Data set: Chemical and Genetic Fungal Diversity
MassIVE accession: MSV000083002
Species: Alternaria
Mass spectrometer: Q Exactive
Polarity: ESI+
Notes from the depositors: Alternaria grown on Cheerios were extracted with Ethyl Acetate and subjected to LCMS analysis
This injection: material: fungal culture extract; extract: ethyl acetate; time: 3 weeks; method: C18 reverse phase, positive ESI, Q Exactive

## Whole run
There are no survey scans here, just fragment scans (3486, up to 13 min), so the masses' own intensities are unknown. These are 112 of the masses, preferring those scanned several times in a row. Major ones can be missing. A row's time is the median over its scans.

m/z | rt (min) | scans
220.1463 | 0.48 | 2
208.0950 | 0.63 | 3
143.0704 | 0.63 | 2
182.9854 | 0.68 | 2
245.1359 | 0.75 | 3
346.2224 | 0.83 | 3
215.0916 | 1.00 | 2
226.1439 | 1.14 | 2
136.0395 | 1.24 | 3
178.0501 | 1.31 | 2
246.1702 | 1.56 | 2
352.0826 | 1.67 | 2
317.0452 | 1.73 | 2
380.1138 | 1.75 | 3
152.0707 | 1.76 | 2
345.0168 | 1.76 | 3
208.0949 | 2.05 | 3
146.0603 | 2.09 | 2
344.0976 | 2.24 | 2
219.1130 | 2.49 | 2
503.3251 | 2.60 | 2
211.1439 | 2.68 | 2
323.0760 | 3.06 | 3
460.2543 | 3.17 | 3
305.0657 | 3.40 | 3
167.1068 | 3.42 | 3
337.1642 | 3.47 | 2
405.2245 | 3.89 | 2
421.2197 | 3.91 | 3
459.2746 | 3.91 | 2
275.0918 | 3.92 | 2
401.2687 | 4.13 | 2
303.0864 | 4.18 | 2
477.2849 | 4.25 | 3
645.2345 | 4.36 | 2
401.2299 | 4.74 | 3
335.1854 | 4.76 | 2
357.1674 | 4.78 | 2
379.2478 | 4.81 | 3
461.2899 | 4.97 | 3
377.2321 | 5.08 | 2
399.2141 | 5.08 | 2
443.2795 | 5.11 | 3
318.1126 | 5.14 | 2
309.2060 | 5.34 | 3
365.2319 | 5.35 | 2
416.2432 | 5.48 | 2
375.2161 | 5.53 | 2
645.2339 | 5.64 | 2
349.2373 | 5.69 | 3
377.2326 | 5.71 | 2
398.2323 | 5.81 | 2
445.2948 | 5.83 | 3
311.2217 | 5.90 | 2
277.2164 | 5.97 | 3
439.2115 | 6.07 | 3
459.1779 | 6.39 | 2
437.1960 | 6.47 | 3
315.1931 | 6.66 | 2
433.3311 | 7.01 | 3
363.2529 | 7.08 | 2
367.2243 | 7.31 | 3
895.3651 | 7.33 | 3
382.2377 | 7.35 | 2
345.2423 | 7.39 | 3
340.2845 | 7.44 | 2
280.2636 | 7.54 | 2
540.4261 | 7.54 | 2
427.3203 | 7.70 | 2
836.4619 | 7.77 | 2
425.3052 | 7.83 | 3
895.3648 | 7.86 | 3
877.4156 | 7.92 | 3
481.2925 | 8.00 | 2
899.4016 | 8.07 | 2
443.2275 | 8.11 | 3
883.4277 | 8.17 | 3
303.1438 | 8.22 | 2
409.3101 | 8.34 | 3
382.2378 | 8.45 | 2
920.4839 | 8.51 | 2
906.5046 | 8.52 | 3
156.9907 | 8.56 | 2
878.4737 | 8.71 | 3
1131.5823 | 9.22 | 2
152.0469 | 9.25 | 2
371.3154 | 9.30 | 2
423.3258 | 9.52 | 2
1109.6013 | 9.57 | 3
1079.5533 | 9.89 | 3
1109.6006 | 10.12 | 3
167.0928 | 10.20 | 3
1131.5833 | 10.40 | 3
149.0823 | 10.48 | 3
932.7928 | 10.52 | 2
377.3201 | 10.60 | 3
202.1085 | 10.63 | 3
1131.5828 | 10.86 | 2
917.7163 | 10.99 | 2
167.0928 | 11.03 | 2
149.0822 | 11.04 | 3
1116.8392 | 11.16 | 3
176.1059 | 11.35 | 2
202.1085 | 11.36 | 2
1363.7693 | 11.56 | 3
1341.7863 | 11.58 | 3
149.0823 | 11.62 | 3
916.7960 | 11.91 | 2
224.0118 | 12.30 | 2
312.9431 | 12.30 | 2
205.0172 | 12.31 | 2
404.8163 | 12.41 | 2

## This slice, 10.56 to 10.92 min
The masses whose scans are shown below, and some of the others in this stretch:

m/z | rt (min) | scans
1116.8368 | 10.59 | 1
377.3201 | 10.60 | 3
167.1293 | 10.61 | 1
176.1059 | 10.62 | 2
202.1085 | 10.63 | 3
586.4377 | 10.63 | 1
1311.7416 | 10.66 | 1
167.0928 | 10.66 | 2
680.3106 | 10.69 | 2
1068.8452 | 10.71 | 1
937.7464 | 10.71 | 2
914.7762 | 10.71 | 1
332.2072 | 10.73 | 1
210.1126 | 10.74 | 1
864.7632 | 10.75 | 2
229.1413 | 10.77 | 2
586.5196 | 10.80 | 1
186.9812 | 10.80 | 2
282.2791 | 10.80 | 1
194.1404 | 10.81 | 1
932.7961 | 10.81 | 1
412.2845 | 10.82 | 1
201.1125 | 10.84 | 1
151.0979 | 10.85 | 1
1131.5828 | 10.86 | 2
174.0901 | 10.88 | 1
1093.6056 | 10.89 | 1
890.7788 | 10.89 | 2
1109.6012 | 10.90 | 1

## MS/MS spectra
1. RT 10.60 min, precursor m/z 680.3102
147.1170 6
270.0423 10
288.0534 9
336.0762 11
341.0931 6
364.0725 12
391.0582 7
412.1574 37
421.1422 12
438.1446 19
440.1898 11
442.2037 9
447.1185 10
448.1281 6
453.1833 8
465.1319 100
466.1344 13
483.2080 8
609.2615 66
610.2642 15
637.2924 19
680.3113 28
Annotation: Fragments with one fitting formula: 147.1170 C11H15+.

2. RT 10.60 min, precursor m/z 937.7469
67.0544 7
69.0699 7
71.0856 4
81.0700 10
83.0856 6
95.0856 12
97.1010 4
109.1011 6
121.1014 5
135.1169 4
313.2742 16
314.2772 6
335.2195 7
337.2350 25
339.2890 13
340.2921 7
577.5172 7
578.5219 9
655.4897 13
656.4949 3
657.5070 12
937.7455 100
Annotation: Best ion formula, uncertain: C57H102NaO8+.
Fragment ions: 937.7455 = C57H102NaO8+ (precursor); 655.4897 = C39H68NaO6+; 577.5172 = C35H70NaO4+; 339.2890 = C21H39O3+; 337.2350 = C18H34NaO4+; 335.2195 = C18H32NaO4+; 313.2742 = C19H37O3+; 135.1169 = C10H15+; 121.1014 = C9H13+; 109.1011 = C8H13+; 97.1010 = C7H13+; 95.0856 = C7H11+; 83.0856 = C6H11+; 81.0700 = C6H9+; 71.0856 = C5H11+; 69.0699 = C5H9+; 67.0544 = C5H7+

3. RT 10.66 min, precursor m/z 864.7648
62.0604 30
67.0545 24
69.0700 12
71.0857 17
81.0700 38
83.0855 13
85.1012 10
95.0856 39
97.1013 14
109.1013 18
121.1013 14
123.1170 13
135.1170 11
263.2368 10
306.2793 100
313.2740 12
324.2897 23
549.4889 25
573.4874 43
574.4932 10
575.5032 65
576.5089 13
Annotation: Best ion formula, uncertain: C53H102NO7+.
Fragment ions: 575.5032 = C37H67O4+; 549.4889 = C35H65O4+; 324.2897 = C20H38NO2+; 313.2740 = C19H37O3+; 306.2793 = C20H36NO+; 263.2368 = C18H31O+; 135.1170 = C10H15+; 123.1170 = C9H15+; 121.1013 = C9H13+; 109.1013 = C8H13+; 97.1013 = C7H13+; 95.0856 = C7H11+; 85.1012 = C6H13+; 83.0855 = C6H11+; 81.0700 = C6H9+; 71.0857 = C5H11+; 69.0700 = C5H9+; 67.0545 = C5H7+

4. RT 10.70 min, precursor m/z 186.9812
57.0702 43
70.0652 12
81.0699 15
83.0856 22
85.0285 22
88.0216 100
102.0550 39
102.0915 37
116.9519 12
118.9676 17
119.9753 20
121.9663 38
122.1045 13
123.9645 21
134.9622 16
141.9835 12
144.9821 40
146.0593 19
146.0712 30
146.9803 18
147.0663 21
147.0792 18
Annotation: Likely inorganic or metal-containing ion. This scan alone may not settle the call.

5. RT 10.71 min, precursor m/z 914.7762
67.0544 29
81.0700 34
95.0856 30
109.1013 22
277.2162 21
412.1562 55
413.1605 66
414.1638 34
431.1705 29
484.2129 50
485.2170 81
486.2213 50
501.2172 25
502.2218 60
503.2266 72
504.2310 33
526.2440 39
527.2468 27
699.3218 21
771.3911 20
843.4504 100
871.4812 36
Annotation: Best ion formula, uncertain: C57H102NO7+. What was isolated is the M+2 isotope of that ion.

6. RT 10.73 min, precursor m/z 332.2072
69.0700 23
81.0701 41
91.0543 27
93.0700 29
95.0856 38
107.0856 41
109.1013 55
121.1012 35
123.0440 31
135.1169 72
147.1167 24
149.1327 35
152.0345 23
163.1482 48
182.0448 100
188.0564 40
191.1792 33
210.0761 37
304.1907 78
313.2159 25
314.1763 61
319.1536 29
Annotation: Best ion formula, uncertain: C16H30NO6+. This scan alone may not settle the call.
Fragment ions: 191.1792 = C14H23+; 188.0564 = C7H10NO5+; 182.0448 = C8H8NO4+; 163.1482 = C12H19+; 152.0345 = C7H6NO3+; 149.1327 = C11H17+; 147.1167 = C11H15+; 135.1169 = C10H15+; 123.0440 = C7H7O2+; 121.1012 = C9H13+; 109.1013 = C8H13+; 107.0856 = C8H11+; 95.0856 = C7H11+; 93.0700 = C7H9+; 91.0543 = C7H7+; 81.0701 = C6H9+; 69.0700 = C5H9+

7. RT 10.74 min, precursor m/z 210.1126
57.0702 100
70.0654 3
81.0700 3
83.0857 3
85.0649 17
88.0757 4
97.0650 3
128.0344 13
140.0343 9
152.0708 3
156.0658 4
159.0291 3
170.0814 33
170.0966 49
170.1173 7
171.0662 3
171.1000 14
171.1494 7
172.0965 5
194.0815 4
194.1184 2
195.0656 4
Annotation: Best ion formula, uncertain: C11H16NO3+.
Fragment ions: 194.0815 = C10H12NO3+ (loss of CH4); 172.0965 = C8H14NO3+ (loss of C3H2); 170.0814 = C8H12NO3+ (loss of C3H4); 156.0658 = C7H10NO3+ (loss of C4H6); 140.0343 = C6H6NO3+ (loss of C5H10); 128.0344 = C5H6NO3+ (loss of C6H10); 88.0757 = C4H10NO+; 85.0649 = C5H9O+; 57.0702 = C4H9+

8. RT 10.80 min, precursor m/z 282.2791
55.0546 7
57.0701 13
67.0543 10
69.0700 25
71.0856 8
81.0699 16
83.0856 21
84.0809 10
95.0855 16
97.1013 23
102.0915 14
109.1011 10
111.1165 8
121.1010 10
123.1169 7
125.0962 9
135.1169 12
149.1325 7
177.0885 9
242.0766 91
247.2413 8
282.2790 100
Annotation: Composition C18H36NO+; not identified further.
Fragment ions: 282.2790 = C18H36NO+ (precursor); 247.2413 = C18H31+ (loss of H2O + NH3); 149.1325 = C11H17+; 135.1169 = C10H15+; 125.0962 = C8H13O+; 123.1169 = C9H15+; 121.1010 = C9H13+; 111.1165 = C8H15+; 109.1011 = C8H13+; 102.0915 = C5H12NO+; 97.1013 = C7H13+; 95.0855 = C7H11+; 84.0809 = C5H10N+; 83.0856 = C6H11+; 81.0699 = C6H9+; 71.0856 = C5H11+; 69.0700 = C5H9+; 67.0543 = C5H7+; 57.0701 = C4H9+; 55.0546 = C4H7+

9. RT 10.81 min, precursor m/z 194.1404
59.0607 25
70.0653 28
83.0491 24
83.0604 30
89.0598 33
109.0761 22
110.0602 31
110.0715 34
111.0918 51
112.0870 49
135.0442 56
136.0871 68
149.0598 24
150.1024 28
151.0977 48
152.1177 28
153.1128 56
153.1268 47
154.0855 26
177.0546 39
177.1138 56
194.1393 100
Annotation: Composition C9H16N5+; not identified further. This scan alone may not settle the call.
Fragment ions: 194.1393 = C9H16N5+ (precursor); 153.1128 = C7H13N4+ (loss of C2H3N); 152.1177 = C8H14N3+ (loss of CH2N2); 151.0977 = C7H11N4+ (loss of C2H5N); 150.1024 = C8H12N3+ (loss of CH4N2); 136.0871 = C7H10N3+ (loss of C2H6N2); 112.0870 = C5H10N3+ (loss of C4H6N2); 111.0918 = C6H11N2+ (loss of C3H5N3); 110.0715 = C5H8N3+ (loss of C4H8N2); 109.0761 = C6H9N2+ (loss of C3H7N3); 83.0604 = C4H7N2+; 70.0653 = C4H8N+; 59.0607 = C2H7N2+

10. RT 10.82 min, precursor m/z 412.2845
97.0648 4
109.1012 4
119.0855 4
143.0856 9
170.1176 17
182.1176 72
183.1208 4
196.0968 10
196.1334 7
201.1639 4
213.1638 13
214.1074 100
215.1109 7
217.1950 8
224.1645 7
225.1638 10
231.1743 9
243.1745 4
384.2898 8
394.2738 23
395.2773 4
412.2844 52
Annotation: Composition C26H38NO3+; not identified further.
Fragment ions: 412.2844 = C26H38NO3+ (precursor); 394.2738 = C26H36NO2+ (loss of H2O); 384.2898 = C25H38NO2+ (loss of CO); 243.1745 = C17H23O+; 231.1743 = C16H23O+; 225.1638 = C17H21+; 224.1645 = C13H22NO2+; 217.1950 = C16H25+; 213.1638 = C16H21+; 201.1639 = C15H21+; 196.1334 = C11H18NO2+; 196.0968 = C10H14NO3+; 182.1176 = C10H16NO2+; 170.1176 = C9H16NO2+; 143.0856 = C11H11+; 119.0855 = C9H11+; 109.1012 = C8H13+; 97.0648 = C6H9O+

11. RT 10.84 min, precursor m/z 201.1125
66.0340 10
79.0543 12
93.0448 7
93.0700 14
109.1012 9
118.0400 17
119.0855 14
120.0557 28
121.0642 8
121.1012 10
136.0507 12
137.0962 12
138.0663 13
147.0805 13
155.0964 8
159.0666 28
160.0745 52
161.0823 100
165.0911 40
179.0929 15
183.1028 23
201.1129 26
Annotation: C10H17O4+; most likely C10H16O4 as [M+H]+. No structure assigned.

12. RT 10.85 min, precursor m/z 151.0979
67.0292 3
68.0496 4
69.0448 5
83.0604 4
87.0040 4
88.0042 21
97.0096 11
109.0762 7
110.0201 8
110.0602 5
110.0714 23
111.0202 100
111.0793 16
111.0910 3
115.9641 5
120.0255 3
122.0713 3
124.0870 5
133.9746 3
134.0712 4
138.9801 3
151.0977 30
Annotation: Best ion formula, uncertain: C7H11N4+. Some main peaks are unassigned, so the spectrum may be mixed.

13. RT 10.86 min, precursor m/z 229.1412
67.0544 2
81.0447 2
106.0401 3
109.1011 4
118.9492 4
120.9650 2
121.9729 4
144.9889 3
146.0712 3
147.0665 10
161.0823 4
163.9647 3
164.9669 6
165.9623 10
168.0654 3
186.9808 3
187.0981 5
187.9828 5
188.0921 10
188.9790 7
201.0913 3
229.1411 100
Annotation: Best ion formula, uncertain: C10H22NaO4+. Another ion of the same compound would help confirm this.

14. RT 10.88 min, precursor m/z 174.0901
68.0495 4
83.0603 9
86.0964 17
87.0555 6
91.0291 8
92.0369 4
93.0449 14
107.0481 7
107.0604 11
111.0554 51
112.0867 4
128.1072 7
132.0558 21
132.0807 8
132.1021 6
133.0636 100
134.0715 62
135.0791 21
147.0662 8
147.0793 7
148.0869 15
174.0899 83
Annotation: Fragments with one fitting formula: 147.0662 C7H7N4+, 134.0715 C7H8N3+, 132.0807 C9H10N+, 132.0558 C7H6N3+, 107.0604 C6H7N2+, 86.0964 C5H12N+. Often a marker: 86.0964 (leucine or isoleucine immonium); isomers are possible.

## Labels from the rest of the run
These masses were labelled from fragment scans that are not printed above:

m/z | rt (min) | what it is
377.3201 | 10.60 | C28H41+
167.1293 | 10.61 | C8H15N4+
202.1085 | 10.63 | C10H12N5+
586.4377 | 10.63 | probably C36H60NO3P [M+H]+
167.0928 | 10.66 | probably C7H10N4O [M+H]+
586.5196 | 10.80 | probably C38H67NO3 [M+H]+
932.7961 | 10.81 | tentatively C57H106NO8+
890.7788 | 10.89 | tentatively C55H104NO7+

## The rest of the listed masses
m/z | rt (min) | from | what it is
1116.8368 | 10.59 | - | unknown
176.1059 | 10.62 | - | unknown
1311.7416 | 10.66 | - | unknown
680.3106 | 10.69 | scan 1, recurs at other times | unknown (perhaps background, or a peak's tail)
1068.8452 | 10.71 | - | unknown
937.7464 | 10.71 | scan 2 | tentatively C57H102NaO8+
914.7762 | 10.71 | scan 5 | perhaps an isotope peak of C57H102NO7+
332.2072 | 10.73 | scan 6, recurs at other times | tentatively C16H30NO6+ (perhaps background, or a peak's tail)
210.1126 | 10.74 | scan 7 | tentatively C11H16NO3+
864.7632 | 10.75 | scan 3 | tentatively C53H102NO7+
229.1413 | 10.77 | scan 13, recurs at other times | tentatively C10H22NaO4+ (perhaps background, or a peak's tail)
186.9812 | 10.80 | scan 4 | probably an inorganic or metal-containing ion
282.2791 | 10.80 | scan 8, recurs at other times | C18H36NO+ (perhaps background, or a peak's tail)
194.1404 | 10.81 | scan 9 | probably C9H16N5+
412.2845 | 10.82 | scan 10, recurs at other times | C26H38NO3+ (perhaps background, or a peak's tail)
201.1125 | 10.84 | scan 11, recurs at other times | probably C10H16O4 [M+H]+ (perhaps background, or a peak's tail)
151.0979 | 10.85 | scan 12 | tentatively C7H11N4+ (the spectrum may be mixed)
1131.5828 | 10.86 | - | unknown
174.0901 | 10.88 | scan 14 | unknown
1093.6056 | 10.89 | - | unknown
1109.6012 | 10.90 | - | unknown